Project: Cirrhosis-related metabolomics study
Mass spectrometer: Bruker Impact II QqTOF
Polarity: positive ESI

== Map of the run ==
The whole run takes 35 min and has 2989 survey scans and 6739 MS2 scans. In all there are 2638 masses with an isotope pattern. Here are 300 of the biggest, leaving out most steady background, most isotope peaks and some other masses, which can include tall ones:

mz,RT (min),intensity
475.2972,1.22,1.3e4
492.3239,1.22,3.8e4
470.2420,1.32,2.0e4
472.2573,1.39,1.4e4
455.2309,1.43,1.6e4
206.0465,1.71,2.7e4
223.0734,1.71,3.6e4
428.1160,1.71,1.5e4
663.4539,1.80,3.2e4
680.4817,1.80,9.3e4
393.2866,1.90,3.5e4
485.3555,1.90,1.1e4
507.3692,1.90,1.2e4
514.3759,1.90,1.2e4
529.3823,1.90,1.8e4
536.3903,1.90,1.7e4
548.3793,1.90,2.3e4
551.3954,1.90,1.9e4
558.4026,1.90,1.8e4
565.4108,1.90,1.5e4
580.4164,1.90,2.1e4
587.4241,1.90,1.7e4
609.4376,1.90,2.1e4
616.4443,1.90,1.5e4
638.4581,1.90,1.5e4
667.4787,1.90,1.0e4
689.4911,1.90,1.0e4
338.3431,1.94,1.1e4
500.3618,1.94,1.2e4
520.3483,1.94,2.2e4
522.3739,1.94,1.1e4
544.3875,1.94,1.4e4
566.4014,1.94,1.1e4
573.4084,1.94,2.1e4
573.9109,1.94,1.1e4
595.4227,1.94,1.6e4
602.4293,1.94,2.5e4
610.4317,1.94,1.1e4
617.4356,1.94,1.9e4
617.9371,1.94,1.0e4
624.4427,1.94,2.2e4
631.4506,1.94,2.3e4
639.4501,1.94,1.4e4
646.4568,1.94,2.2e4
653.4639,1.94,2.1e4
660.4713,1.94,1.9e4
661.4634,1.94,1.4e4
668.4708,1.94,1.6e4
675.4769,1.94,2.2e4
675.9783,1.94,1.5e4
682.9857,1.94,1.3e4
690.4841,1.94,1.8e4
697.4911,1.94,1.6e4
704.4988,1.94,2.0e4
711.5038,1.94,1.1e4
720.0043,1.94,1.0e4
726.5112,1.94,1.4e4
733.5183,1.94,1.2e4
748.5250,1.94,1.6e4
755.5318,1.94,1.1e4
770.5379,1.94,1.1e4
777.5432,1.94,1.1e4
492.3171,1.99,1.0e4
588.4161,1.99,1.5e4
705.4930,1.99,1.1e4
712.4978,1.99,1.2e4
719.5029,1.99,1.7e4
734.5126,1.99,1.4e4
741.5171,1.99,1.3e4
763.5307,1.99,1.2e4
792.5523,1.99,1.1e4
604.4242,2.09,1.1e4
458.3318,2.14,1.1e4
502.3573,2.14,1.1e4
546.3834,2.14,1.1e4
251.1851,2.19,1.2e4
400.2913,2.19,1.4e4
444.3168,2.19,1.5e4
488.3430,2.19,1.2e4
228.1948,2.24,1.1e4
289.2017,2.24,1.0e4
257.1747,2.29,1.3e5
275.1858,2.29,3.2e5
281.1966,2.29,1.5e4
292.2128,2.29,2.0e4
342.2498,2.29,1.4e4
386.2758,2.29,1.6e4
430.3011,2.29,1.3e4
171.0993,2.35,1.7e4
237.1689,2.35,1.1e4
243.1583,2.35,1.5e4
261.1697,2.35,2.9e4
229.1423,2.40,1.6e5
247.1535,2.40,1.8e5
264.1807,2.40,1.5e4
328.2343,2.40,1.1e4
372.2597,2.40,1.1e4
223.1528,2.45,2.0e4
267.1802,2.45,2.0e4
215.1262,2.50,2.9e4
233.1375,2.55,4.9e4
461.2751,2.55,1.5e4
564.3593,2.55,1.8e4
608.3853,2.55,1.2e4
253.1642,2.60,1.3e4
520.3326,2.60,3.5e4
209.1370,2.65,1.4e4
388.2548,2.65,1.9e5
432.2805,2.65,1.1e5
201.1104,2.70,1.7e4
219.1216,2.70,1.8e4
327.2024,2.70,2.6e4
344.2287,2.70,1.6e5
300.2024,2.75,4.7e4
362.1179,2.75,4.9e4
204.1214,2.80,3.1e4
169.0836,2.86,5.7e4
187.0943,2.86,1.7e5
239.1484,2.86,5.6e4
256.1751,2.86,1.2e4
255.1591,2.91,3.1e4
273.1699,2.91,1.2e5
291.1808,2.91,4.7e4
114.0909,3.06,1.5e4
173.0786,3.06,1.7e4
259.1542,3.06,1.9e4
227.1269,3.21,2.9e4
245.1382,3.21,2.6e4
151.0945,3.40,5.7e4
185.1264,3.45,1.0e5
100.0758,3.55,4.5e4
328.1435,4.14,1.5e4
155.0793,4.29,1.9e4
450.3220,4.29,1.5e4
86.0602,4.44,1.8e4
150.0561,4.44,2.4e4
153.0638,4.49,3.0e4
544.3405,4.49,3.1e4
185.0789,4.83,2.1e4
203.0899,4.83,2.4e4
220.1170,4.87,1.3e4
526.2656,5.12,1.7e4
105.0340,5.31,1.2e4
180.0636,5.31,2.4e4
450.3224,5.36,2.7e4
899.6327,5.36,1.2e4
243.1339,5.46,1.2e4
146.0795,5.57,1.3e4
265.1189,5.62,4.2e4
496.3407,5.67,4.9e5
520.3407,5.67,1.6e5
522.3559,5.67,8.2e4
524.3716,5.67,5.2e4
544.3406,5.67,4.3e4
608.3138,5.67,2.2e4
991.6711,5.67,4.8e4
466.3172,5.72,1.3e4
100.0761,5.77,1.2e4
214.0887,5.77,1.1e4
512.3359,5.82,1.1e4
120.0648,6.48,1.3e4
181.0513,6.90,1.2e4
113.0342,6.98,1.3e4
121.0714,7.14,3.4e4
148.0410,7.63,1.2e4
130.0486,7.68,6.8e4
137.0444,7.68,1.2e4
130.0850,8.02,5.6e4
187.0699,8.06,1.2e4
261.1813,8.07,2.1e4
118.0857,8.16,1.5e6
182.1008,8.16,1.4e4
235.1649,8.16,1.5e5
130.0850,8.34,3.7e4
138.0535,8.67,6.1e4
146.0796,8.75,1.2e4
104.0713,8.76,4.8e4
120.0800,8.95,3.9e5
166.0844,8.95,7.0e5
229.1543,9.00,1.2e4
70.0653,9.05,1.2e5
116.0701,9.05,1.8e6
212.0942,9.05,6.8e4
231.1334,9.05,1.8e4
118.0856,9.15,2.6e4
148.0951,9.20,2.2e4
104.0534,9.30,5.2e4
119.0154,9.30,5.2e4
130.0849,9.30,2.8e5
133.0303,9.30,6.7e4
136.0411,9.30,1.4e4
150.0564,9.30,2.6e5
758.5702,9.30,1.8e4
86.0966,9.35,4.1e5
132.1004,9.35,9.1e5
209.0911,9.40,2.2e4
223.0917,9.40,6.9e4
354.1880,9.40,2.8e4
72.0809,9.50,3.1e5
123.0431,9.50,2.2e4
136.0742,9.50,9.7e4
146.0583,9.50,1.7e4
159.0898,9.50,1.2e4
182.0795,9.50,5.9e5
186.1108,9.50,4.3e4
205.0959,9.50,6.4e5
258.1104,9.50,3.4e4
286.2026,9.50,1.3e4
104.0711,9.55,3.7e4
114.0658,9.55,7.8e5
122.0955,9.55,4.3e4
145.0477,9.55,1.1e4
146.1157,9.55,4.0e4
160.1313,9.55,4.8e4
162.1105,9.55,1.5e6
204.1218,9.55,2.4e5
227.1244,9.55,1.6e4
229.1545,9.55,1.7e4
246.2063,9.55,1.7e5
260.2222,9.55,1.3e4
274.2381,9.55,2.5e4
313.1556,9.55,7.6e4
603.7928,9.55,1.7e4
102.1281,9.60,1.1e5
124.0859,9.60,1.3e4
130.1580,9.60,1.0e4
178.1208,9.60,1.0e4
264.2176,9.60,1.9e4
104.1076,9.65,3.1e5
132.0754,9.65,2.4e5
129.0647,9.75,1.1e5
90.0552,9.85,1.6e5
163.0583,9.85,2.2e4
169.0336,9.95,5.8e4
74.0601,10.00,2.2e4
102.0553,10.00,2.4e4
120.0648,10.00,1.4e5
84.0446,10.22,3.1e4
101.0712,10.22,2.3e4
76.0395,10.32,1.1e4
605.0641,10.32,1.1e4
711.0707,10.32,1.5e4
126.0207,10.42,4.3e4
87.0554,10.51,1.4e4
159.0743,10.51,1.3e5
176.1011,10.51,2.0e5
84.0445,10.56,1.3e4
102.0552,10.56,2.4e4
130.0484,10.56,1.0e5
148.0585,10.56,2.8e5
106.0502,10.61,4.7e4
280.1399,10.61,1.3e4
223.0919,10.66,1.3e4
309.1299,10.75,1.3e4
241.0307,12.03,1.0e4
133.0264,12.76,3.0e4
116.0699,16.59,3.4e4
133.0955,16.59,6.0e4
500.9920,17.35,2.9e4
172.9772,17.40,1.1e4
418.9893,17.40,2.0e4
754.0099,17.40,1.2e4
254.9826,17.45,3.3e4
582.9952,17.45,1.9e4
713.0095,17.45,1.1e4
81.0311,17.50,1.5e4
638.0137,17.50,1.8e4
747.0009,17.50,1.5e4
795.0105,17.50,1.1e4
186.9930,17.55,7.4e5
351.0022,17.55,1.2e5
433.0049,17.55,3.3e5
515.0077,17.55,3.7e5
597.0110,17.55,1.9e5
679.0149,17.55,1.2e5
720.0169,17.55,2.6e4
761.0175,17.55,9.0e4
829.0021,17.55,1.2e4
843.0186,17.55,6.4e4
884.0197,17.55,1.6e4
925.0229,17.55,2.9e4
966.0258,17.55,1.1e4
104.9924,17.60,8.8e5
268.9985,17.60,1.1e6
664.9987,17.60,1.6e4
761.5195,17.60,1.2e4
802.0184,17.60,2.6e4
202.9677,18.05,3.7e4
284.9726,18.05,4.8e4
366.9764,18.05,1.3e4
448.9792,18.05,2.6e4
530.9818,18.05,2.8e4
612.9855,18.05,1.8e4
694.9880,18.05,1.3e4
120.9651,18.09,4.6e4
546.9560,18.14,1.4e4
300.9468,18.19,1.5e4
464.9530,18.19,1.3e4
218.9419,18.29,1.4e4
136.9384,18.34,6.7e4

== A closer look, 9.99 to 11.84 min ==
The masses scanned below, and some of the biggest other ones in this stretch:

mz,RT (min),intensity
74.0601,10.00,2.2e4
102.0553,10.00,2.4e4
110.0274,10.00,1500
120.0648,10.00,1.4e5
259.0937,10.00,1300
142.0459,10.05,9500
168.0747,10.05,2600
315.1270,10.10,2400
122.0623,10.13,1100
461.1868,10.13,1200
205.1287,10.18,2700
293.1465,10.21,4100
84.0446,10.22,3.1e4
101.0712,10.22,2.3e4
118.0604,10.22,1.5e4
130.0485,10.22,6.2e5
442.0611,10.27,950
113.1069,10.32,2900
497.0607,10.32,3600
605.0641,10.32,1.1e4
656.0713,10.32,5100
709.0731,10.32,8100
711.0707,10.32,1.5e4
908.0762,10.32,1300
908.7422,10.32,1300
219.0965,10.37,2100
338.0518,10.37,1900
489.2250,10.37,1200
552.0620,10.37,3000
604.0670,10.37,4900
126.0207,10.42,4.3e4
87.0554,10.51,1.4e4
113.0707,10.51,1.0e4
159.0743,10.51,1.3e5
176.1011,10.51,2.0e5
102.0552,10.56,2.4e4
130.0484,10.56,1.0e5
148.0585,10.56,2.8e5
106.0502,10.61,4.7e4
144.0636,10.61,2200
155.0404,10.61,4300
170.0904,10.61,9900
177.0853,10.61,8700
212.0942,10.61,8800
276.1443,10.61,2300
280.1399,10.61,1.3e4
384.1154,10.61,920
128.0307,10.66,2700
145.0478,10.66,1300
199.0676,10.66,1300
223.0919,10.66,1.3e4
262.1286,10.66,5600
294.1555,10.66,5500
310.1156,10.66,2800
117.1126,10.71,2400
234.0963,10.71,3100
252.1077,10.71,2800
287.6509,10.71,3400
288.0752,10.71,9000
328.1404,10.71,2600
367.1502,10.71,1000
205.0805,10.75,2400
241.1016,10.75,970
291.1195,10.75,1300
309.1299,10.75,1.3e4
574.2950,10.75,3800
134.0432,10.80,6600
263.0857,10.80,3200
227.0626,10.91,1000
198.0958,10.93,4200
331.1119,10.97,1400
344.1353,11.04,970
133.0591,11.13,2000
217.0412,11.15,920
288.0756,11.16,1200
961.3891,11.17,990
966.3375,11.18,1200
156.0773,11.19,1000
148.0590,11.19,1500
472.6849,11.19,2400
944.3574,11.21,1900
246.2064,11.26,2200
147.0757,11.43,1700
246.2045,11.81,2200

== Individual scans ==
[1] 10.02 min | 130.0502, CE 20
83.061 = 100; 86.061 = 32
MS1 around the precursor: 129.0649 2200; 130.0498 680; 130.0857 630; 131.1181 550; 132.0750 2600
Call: Ion formula C5H8NO3+; adduct and structure open. A better scan would help confirm this. Much of the strong signal is not assigned to this ion.

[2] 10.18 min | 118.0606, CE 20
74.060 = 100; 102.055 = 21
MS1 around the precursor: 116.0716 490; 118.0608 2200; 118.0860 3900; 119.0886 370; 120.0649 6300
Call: Ion formula probably C3H8N3O2+. The spectrum may be mixed.

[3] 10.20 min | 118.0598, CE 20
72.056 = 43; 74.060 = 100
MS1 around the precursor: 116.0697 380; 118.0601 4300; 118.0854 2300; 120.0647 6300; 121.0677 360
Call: Ion C3H8N3O2+, likely [M+H]+ of C3H7N3O2; structure open.

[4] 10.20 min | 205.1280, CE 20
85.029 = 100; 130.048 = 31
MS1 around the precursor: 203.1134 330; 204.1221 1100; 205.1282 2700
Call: Ion formula probably C7H17N4O3+. A better scan would help confirm this. Confidence 0.70.
Annotated peaks: 85.029 C4H5O2+ loss of C3H12N4O

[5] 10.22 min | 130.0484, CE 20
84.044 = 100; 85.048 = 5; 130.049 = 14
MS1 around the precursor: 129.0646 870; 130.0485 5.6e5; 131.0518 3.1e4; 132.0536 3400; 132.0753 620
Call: Ion formula probably C5H8NO3+. This ion alone may not settle the call. Confidence 0.74.
Annotated peaks: 130.049 C5H8NO3+ precursor; 84.044 C4H6NO+ loss of CH2O2

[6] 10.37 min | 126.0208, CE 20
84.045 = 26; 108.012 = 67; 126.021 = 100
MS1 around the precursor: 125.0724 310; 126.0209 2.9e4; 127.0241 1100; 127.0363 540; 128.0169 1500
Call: [M+H]+ of C2H7NO3S: Taurine, NCCS(=O)(=O)O. Confidence 0.91.
Annotated peaks: 126.021 C2H8NO3S+ precursor; 108.012 C2H6NO2S+ loss of H2O
Possible structures for C2H7NO3S [M+H]+ (probability): Taurine, NCCS(=O)(=O)O: 0.91; something else: 0.09

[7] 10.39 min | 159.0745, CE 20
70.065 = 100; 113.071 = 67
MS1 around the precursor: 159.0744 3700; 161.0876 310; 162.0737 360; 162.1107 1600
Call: Ion C6H11N2O3+, likely [M+H]+ of C6H10N2O3; structure open. Confidence 0.78.
Annotated peaks: 113.071 C5H9N2O+ loss of CH2O2; 70.065 C4H8N+ loss of C2H3NO3

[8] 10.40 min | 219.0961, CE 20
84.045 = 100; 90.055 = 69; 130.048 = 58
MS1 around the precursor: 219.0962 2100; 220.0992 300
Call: [M+H]+ of C8H14N2O5; best candidate, uncertain: CC(NC(=O)CCC(N)C(=O)O)C(=O)O. Confidence 0.51. Likely class: Carboxylic acids and derivatives.
Annotated peaks: 90.055 C3H8NO2+ loss of C5H7NO3; 84.045 C4H6NO+ loss of C4H9NO4
Possible structures for C8H14N2O5 [M+H]+ (probability): CC(NC(=O)CCC(N)C(=O)O)C(=O)O: 0.51; something else: 0.49

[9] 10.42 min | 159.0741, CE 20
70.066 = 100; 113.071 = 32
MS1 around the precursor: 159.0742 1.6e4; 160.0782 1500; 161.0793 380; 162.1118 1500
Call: Ion C6H11N2O3+, likely [M+H]+ of C6H10N2O3; structure open. Confidence 0.78.
Annotated peaks: 113.071 C5H9N2O+ loss of CH2O2; 70.066 C4H8N+ loss of C2H3NO3

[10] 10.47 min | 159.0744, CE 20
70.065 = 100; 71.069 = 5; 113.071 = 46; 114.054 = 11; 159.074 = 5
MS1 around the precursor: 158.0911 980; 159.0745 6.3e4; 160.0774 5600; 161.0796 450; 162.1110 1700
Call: Ion C6H11N2O3+, likely [M+H]+ of C6H10N2O3; structure open. Confidence 0.78.
Annotated peaks: 159.074 C6H11N2O3+ precursor; 114.054 C5H8NO2+ loss of CH3NO; 113.071 C5H9N2O+ loss of CH2O2; 70.065 C4H8N+ loss of C2H3NO3

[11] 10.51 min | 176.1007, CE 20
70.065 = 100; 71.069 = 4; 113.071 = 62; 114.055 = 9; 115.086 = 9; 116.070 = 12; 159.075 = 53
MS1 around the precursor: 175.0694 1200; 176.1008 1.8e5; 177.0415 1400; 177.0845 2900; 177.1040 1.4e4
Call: [M+H]+ of C6H13N3O3: Citrulline, NC(=O)NCCCC(N)C(=O)O. Confidence 0.95.
Annotated peaks: 159.075 C6H11N2O3+ loss of NH3; 116.070 C5H10NO2+ loss of CH4N2O; 115.086 C5H11N2O+ loss of CH3NO2; 114.055 C5H8NO2+ loss of CH6N2O; 113.071 C5H9N2O+ loss of CH5NO2; 70.065 C4H8N+ loss of C2H6N2O3
Possible structures for C6H13N3O3 [M+H]+ (probability): Citrulline, NC(=O)NCCCC(N)C(=O)O: 0.95; something else: 0.05

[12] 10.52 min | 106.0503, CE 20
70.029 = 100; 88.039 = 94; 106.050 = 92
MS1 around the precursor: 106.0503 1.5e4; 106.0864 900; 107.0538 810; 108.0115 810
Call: [M+H]+ of C3H7NO3, probably SERINE, NC(CO)C(=O)O. Confidence 0.74. Likely class: Carboxylic acids and derivatives.
Annotated peaks: 106.050 C3H8NO3+ precursor; 88.039 C3H6NO2+ loss of H2O; 70.029 C3H4NO+ loss of 2 H2O
Possible structures for C3H7NO3 [M+H]+ (probability): SERINE, NC(CO)C(=O)O: 0.74; something else: 0.26

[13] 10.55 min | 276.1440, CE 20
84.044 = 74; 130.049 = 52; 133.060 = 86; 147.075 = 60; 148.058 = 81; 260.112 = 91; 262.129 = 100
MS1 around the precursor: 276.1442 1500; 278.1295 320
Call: Ion formula probably C12H22NO6+. Confidence 0.56.
Annotated peaks: 262.129 C11H20NO6+ loss of CH2; 260.112 C11H18NO6+ loss of CH4; 130.049 C5H8NO3+ loss of C7H14O3; 84.044 C4H6NO+ loss of C8H16O5

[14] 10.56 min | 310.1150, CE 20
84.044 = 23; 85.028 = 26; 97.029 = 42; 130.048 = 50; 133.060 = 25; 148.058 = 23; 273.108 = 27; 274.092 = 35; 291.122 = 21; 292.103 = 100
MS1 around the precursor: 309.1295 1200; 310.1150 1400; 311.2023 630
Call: Ion formula probably C11H20NO9+. Confidence 0.77.
Annotated peaks: 292.103 C11H18NO8+ loss of H2O; 274.092 C11H16NO7+ loss of 2 H2O; 130.048 C5H8NO3+ loss of C6H12O6; 97.029 C5H5O2+; 85.028 C4H5O2+; 84.044 C4H6NO+

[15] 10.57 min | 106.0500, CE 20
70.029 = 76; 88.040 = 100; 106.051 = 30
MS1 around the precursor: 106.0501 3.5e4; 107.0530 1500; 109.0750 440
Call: [M+H]+ of C3H7NO3, probably SERINE, NC(CO)C(=O)O. Confidence 0.75. Likely class: Carboxylic acids and derivatives.
Annotated peaks: 106.051 C3H8NO3+ precursor; 88.040 C3H6NO2+ loss of H2O; 70.029 C3H4NO+ loss of 2 H2O
Possible structures for C3H7NO3 [M+H]+ (probability): SERINE, NC(CO)C(=O)O: 0.75; something else: 0.25

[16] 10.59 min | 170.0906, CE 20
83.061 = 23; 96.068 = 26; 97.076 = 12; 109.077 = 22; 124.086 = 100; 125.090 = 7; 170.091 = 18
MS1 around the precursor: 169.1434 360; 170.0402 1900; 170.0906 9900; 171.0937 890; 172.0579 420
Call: [M+H]+ of C7H11N3O2, probably 1-Methyl-L-histidine, Cn1cnc(CC(N)C(=O)O)c1. Confidence 0.73. Likely class: Carboxylic acids and derivatives.
Annotated peaks: 170.091 C7H12N3O2+ precursor; 124.086 C6H10N3+ loss of CH2O2; 109.077 C6H9N2+ loss of CH3NO2; 97.076 C5H9N2+ loss of C2H3NO2; 83.061 C4H7N2+ loss of C3H5NO2
Possible structures for C7H11N3O2 [M+H]+ (probability): 1-Methyl-L-histidine, Cn1cnc(CC(N)C(=O)O)c1: 0.73; 3-methylhistidine, Cn1cncc1CC(N)C(=O)O: 0.04; 2-amino-3-(2-methyl-1H-imidazol-5-yl)propanoic acid, Cc1ncc(CC(N)C(=O)O)[nH]1: 0.03; something else: 0.20

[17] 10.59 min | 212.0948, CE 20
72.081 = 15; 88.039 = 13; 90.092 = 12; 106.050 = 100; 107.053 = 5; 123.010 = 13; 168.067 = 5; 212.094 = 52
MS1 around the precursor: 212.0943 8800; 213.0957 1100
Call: [M+H]+ of C7H17NO4S; best candidate, uncertain: C[N+](C)(CCO)CCCS(=O)(=O)[O-]. Confidence 0.65.
Annotated peaks: 212.094 C7H18NO4S+ precursor; 123.010 C3H7O3S+ loss of C4H11NO; 106.050 C3H8NO3+ loss of C4H10OS; 90.092 C4H12NO+ loss of C3H6O3S; 88.039 C3H6NO2+; 72.081 C4H10N+ loss of C3H8O4S
Possible structures for C7H17NO4S [M+H]+ (probability): C[N+](C)(CCO)CCCS(=O)(=O)[O-]: 0.65; something else: 0.35

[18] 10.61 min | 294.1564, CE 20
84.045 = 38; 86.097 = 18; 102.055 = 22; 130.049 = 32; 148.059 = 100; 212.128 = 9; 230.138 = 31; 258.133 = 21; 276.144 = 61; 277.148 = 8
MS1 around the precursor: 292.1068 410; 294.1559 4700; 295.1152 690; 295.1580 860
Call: Ion formula probably C12H24NO7+. Confidence 0.69.
Annotated peaks: 276.144 C12H22NO6+ loss of H2O; 258.133 C12H20NO5+ loss of 2 H2O; 230.138 C11H20NO4+ loss of CH2O2 + H2O; 212.128 C11H18NO3+; 148.059 C5H10NO4+ loss of C7H14O3; 130.049 C5H8NO3+ loss of C7H16O4; 102.055 C4H8NO2+ loss of C8H16O5; 86.097 C5H12N+; 84.045 C4H6NO+

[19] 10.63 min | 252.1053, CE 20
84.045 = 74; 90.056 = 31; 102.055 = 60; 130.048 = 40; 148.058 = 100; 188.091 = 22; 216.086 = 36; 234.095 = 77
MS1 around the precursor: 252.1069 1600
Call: Ion formula probably C9H18NO7+. A better scan would help confirm this. Confidence 0.71.
Annotated peaks: 234.095 C9H16NO6+ loss of H2O; 216.086 C9H14NO5+ loss of 2 H2O; 188.091 C8H14NO4+ loss of CH2O2 + H2O; 148.058 C5H10NO4+ loss of C4H8O3; 130.048 C5H8NO3+ loss of C4H10O4; 102.055 C4H8NO2+ loss of C5H10O5; 90.056 C3H8NO2+ loss of C6H10O5; 84.045 C4H6NO+ loss of C5H12O6
Possible structures for C9H17NO7 [M+H]+ (probability): N-(1-deoxy-fructopyranos-1-yl)-alanine betaine, CC(NCC1(O)OCC(O)C(O)C1O)C(=O)O: 0.21; N-(1-Deoxy-1-fructosyl)alanine, CC(NCC1(O)OC(CO)C(O)C1O)C(=O)O: 0.12; something else: 0.67

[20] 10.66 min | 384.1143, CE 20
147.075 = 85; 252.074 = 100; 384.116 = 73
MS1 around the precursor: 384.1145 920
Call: [M+H]+ of C14H17N5O8; a weak lead is S-N6-succinyladenosine, O=C(O)CC(Nc1ncnc2c1ncn2C1OC(CO)C(O)C1O)C(=O)O or something close to it. A better scan would help confirm this. Confidence 0.67.
Annotated peaks: 384.116 C14H18N5O8+ precursor; 252.074 C9H10N5O4+ loss of C5H8O4
Possible structures for C14H17N5O8 [M+H]+ (probability): S-N6-succinyladenosine, O=C(O)CC(Nc1ncnc2c1ncn2C1OC(CO)C(O)C1O)C(=O)O: 0.14; something else: 0.86

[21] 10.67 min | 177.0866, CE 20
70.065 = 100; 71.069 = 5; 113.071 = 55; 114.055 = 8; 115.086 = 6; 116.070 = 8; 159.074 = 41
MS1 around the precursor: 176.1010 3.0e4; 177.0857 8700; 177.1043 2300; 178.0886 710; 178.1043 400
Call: [M+H]+ of C6H12N2O4; best candidate, uncertain: 2-amino-5-(carboxyamino)pentanoic acid, NC(CCCNC(=O)O)C(=O)O. Confidence 0.63.
Annotated peaks: 159.074 C6H11N2O3+ loss of H2O; 116.070 C5H10NO2+ loss of CH3NO2; 115.086 C5H11N2O+ loss of CH2O3; 114.055 C5H8NO2+ loss of CH5NO2; 113.071 C5H9N2O+ loss of CH2O2 + H2O; 70.065 C4H8N+ loss of C2H5NO4
Possible structures for C6H12N2O4 [M+H]+ (probability): 2-amino-5-(carboxyamino)pentanoic acid, NC(CCCNC(=O)O)C(=O)O: 0.63; [3-(carboxyamino)-2-methylpropyl]carbamic acid, CC(CNC(=O)O)CNC(=O)O: 0.03; something else: 0.34

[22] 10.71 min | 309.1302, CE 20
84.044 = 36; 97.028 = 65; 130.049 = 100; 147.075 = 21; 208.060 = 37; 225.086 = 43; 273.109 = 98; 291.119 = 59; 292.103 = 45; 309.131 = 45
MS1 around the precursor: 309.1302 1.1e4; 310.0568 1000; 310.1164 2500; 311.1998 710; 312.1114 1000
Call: Ion C11H21N2O8+, likely [M+H]+ of C11H20N2O8; structure open. Confidence 0.73.
Annotated peaks: 309.131 C11H21N2O8+ precursor; 292.103 C11H18NO8+ loss of NH3; 291.119 C11H19N2O7+ loss of H2O; 273.109 C11H17N2O6+ loss of 2 H2O; 225.086 C10H13N2O4+; 208.060 C10H10NO4+; 147.075 C5H11N2O3+ loss of C6H10O5; 130.049 C5H8NO3+ loss of C6H13NO5; 97.028 C5H5O2+; 84.044 C4H6NO+

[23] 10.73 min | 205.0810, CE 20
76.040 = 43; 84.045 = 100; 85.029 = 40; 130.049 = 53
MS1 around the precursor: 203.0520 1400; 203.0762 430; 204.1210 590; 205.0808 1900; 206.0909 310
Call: Ion C7H13N2O5+, likely [M+H]+ of C7H12N2O5; structure open. Confidence 1.00. Likely class: Carboxylic acids and derivatives.
Annotated peaks: 130.049 C5H8NO3+ loss of C2H5NO2; 85.029 C4H5O2+ loss of C3H8N2O3; 84.045 C4H6NO+ loss of C3H7NO4; 76.040 C2H6NO2+ loss of C5H7NO3

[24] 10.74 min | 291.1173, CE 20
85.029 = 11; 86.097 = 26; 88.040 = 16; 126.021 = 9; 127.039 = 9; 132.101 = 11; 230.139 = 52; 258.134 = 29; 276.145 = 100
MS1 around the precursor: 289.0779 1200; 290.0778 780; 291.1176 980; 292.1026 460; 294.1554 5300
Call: Appears at about the same time as scan 22, whose fragments include this mass, so it may be a piece formed before the scan. From this scan alone: Ion formula probably C11H19N2O7+. This ion alone may not settle the call. Much of the strong signal is not assigned to this ion.

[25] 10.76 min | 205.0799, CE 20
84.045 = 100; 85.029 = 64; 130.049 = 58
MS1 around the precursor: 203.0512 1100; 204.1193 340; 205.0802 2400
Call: Ion C7H13N2O5+, likely [M+H]+ of C7H12N2O5; structure open. Confidence 0.99. Likely class: Carboxylic acids and derivatives.
Annotated peaks: 130.049 C5H8NO3+ loss of C2H5NO2; 85.029 C4H5O2+ loss of C3H8N2O3; 84.045 C4H6NO+ loss of C3H7NO4

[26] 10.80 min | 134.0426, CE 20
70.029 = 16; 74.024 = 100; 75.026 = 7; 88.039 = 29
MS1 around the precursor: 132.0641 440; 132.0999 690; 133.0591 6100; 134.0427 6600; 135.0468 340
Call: [M+H]+ of C4H7NO4: Aspartic acid, NC(CC(=O)O)C(=O)O. Confidence 0.93. Likely class: Carboxylic acids and derivatives.
Annotated peaks: 88.039 C3H6NO2+ loss of CH2O2; 74.024 C2H4NO2+ loss of C2H4O2; 70.029 C3H4NO+ loss of CH2O2 + H2O
Possible structures for C4H7NO4 [M+H]+ (probability): Aspartic acid, NC(CC(=O)O)C(=O)O: 0.93; something else: 0.07

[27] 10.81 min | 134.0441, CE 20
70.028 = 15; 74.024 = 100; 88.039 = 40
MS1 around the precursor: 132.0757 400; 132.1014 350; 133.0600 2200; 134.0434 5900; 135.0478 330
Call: [M+H]+ of C4H7NO4: Aspartic acid, NC(CC(=O)O)C(=O)O. Confidence 0.93. Likely class: Carboxylic acids and derivatives.
Annotated peaks: 88.039 C3H6NO2+ loss of CH2O2; 74.024 C2H4NO2+ loss of C2H4O2; 70.028 C3H4NO+ loss of CH2O2 + H2O
Possible structures for C4H7NO4 [M+H]+ (probability): Aspartic acid, NC(CC(=O)O)C(=O)O: 0.93; something else: 0.07

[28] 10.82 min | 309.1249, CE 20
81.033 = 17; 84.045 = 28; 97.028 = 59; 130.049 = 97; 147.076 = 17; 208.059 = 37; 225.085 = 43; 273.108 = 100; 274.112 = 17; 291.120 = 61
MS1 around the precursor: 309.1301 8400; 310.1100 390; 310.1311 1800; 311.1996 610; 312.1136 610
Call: Ion C11H21N2O8+, likely [M+H]+ of C11H20N2O8; structure open. Confidence 0.72.
Annotated peaks: 291.120 C11H19N2O7+ loss of H2O; 273.108 C11H17N2O6+ loss of 2 H2O; 225.085 C10H13N2O4+; 208.059 C10H10NO4+; 147.076 C5H11N2O3+ loss of C6H10O5; 130.049 C5H8NO3+ loss of C6H13NO5; 97.028 C5H5O2+; 84.045 C4H6NO+; 81.033 C5H5O+

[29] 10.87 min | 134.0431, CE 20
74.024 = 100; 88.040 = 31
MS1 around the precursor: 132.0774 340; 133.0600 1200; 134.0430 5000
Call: [M+H]+ of C4H7NO4: Aspartic acid, NC(CC(=O)O)C(=O)O. Confidence 0.93. Likely class: Carboxylic acids and derivatives.
Annotated peaks: 88.040 C3H6NO2+ loss of CH2O2; 74.024 C2H4NO2+ loss of C2H4O2
Possible structures for C4H7NO4 [M+H]+ (probability): Aspartic acid, NC(CC(=O)O)C(=O)O: 0.93; something else: 0.07

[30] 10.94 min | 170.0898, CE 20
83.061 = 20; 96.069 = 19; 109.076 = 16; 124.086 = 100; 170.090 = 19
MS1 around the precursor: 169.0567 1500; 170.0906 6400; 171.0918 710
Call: [M+H]+ of C7H11N3O2, probably 1-Methyl-L-histidine, Cn1cnc(CC(N)C(=O)O)c1. Confidence 0.73. Likely class: Carboxylic acids and derivatives.
Annotated peaks: 124.086 C6H10N3+ loss of CH2O2; 109.076 C6H9N2+ loss of CH3NO2; 83.061 C4H7N2+ loss of C3H5NO2
Possible structures for C7H11N3O2 [M+H]+ (probability): 1-Methyl-L-histidine, Cn1cnc(CC(N)C(=O)O)c1: 0.73; 3-methylhistidine, Cn1cncc1CC(N)C(=O)O: 0.04; 2-amino-3-(2-methyl-1H-imidazol-5-yl)propanoic acid, Cc1ncc(CC(N)C(=O)O)[nH]1: 0.03; something else: 0.20

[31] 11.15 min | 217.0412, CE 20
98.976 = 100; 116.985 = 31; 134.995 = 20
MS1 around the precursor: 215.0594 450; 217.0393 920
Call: Likely inorganic or metal-containing ion. Confidence 0.80.

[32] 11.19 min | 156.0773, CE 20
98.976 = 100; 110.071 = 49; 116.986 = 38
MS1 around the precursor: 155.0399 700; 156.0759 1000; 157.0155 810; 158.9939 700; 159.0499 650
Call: Ion formula C6H10N3O2+; adduct and structure open. Much of the strong signal is not assigned to this ion.

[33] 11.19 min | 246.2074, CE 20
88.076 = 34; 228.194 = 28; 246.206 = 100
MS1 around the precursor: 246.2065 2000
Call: Ion formula C13H28NO3+; adduct and structure open. A better scan would help confirm this. Confidence 0.94.
Annotated peaks: 246.206 C13H28NO3+ precursor; 228.194 C13H26NO2+ loss of H2O; 88.076 C4H10NO+ loss of C9H18O2
Possible structures for C13H27NO3 [M+H]+ (probability): N-(1,3-dihydroxybutan-2-yl)nonanamide, CCCCCCCCC(=O)NC(CO)C(C)O: 0.10; something else: 0.90

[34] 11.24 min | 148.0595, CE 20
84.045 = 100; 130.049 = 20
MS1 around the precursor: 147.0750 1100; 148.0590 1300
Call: [M+H]+ of C5H9NO4, probably glutamic acid, NC(CCC(=O)O)C(=O)O. A better scan would help confirm this. Confidence 0.87.
Annotated peaks: 130.049 C5H8NO3+ loss of H2O; 84.045 C4H6NO+ loss of CH2O2 + H2O
Possible structures for C5H9NO4 [M+H]+ (probability): glutamic acid, NC(CCC(=O)O)C(=O)O: 0.87; something else: 0.13

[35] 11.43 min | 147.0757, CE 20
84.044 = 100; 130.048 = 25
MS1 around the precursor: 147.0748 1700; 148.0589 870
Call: Ion C5H11N2O3+, likely [M+H]+ of C5H10N2O3; structure open. Confidence 0.86.
Annotated peaks: 130.048 C5H8NO3+ loss of NH3; 84.044 C4H6NO+ loss of CH5NO2
Possible structures for C5H10N2O3 [M+H]+ (probability): Glutamine, NC(=O)CCC(N)C(=O)O: 0.44; something else: 0.56

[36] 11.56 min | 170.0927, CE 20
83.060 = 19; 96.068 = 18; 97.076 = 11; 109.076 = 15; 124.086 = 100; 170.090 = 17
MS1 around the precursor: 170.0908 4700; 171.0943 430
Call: [M+H]+ of C7H11N3O2, probably 1-Methyl-L-histidine, Cn1cnc(CC(N)C(=O)O)c1. Confidence 0.73. Likely class: Carboxylic acids and derivatives.
Annotated peaks: 124.086 C6H10N3+ loss of CH2O2; 109.076 C6H9N2+ loss of CH3NO2; 97.076 C5H9N2+ loss of C2H3NO2; 83.060 C4H7N2+ loss of C3H5NO2
Possible structures for C7H11N3O2 [M+H]+ (probability): 1-Methyl-L-histidine, Cn1cnc(CC(N)C(=O)O)c1: 0.73; 3-methylhistidine, Cn1cncc1CC(N)C(=O)O: 0.04; 2-amino-3-(2-methyl-1H-imidazol-5-yl)propanoic acid, Cc1ncc(CC(N)C(=O)O)[nH]1: 0.03; something else: 0.20

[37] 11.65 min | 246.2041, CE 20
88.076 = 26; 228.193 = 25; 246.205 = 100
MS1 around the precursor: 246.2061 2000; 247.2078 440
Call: Ion C13H28NO3+, likely [M+H]+ of C13H27NO3; structure open. A better scan would help confirm this. Confidence 0.74.
Annotated peaks: 246.205 C13H28NO3+ precursor; 228.193 C13H26NO2+ loss of H2O; 88.076 C4H10NO+ loss of C9H18O2
Possible structures (probability): N-(1,3-dihydroxybutan-2-yl)nonanamide, CCCCCCCCC(=O)NC(CO)C(C)O as [M+H]+: 0.08; Tridecanoic acid, 13-oxo-, O=CCCCCCCCCCCCC(=O)O as [M+NH4]+: 0.03; something else: 0.89

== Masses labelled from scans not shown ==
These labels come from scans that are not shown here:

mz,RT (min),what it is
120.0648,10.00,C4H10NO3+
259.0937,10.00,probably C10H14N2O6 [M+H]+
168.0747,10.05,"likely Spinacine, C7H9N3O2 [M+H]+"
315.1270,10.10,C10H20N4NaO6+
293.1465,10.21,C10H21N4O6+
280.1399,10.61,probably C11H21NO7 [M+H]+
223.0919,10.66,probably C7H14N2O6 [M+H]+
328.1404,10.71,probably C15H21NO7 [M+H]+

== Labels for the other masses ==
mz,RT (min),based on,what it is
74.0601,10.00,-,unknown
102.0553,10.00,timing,probably [M+H-H2O]+ of the molecule that gives 120.0648 (C4H9NO3)
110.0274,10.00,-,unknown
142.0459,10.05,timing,probably [M+Na]+ of the molecule that gives 120.0648 (C4H9NO3)
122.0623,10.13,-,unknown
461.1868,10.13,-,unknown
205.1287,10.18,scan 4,tentatively C7H17N4O3+
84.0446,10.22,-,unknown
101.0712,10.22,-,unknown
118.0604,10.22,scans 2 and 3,probably C3H7N3O2 [M+H]+
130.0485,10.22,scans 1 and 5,probably C5H8NO3+ (the spectrum may be mixed)
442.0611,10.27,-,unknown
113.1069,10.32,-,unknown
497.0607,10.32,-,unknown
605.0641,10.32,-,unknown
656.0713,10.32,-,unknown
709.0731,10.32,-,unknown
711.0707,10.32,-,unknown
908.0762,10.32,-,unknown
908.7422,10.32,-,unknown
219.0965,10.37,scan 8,"tentatively CC(NC(=O)CCC(N)C(=O)O)C(=O)O, C8H14N2O5 [M+H]+"
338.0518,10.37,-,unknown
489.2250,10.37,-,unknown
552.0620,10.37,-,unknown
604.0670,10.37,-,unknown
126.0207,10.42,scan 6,"Taurine, C2H7NO3S [M+H]+"
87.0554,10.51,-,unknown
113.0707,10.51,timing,probably an in-source fragment of the molecule that gives 176.1011 (Citrulline)
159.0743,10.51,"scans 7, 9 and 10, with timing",probably [M+H-NH3]+ of the molecule that gives 176.1011 (Citrulline)
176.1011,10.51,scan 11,"Citrulline, C6H13N3O3 [M+H]+"
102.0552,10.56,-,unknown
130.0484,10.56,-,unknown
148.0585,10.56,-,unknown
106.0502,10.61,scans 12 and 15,"likely SERINE, C3H7NO3 [M+H]+"
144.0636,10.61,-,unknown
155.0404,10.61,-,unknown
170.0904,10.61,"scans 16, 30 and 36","likely 1-Methyl-L-histidine, C7H11N3O2 [M+H]+"
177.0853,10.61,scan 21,"tentatively 2-amino-5-(carboxyamino)pentanoic acid, C6H12N2O4 [M+H]+"
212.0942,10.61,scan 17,"tentatively C[N+](C)(CCO)CCCS(=O)(=O)[O-], C7H17NO4S [M+H]+, usually a lab contaminant"
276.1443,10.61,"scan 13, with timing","C12H22NO6+, probably an in-source fragment of the molecule that gives 294.1555 (tentatively C12H24NO7+)"
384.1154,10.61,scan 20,"tentatively S-N6-succinyladenosine or an isomer, C14H17N5O8 [M+H]+"
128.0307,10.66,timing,probably [M+Na]+ of the molecule that gives 106.0502 (likely SERINE)
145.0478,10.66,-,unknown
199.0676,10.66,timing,probably [M+Na]+ of the molecule that gives 177.0853 (tentatively 2-amino-5-(carboxyamino)pentanoic acid)
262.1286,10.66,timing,probably [M+H-H2O]+ of the molecule that gives 280.1399 (C11H21NO7)
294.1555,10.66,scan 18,tentatively C12H24NO7+
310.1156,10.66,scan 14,tentatively C11H20NO9+
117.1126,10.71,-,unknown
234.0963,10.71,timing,probably an in-source fragment of the molecule that gives 252.1077 (tentatively C9H18NO7+)
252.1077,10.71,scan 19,tentatively C9H18NO7+
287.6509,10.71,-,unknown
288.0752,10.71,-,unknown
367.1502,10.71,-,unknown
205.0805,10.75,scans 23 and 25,probably C7H12N2O5 [M+H]+
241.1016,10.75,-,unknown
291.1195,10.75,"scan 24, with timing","C11H19N2O7+, probably an in-source fragment of the molecule that gives 309.1299 (C11H20N2O8)"
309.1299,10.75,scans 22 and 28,probably C11H20N2O8 [M+H]+
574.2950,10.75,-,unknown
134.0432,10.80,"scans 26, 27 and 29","Aspartic acid, C4H7NO4 [M+H]+"
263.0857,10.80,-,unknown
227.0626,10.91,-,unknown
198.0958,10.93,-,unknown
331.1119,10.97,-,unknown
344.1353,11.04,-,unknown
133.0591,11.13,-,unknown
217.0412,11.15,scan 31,probably an inorganic or metal-containing ion
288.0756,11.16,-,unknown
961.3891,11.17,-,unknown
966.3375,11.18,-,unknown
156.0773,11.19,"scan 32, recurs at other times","probably C6H10N3O2+ (the spectrum may be mixed) (perhaps background, or a peak's tail)"
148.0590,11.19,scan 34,"likely glutamic acid, C5H9NO4 [M+H]+"
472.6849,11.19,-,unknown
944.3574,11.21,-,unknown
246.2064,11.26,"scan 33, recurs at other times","probably C13H28NO3+ (perhaps background, or a peak's tail)"
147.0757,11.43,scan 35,probably C5H10N2O3 [M+H]+
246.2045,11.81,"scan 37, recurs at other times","probably C13H27NO3 [M+H]+ (perhaps background, or a peak's tail)"

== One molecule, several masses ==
- At 10.00 min, 3 masses probably come from one molecule, C4H9NO3: 120.0648 [M+H]+, 142.0459 [M+Na]+ and 102.0553 [M+H-H2O]+.
- At 10.51 min, 3 masses probably come from one molecule, Citrulline (C6H13N3O3): 176.1011 [M+H]+, 159.0743 [M+H-NH3]+ and 113.0707 fragment.
- At 10.61 min, 2 masses probably come from one molecule, likely SERINE (C3H7NO3): 106.0502 [M+H]+ and 128.0307 [M+Na]+.
- At 10.61 min, 2 masses probably come from one molecule, tentatively 2-amino-5-(carboxyamino)pentanoic acid (C6H12N2O4): 177.0853 [M+H]+ and 199.0676 [M+Na]+.
- At 10.61 min, 2 masses probably come from one molecule, C11H21NO7: 280.1399 [M+H]+ and 262.1286 [M+H-H2O]+.
- At 10.75 min, 2 masses probably come from one molecule, C11H20N2O8: 309.1299 [M+H]+ and 291.1195 fragment.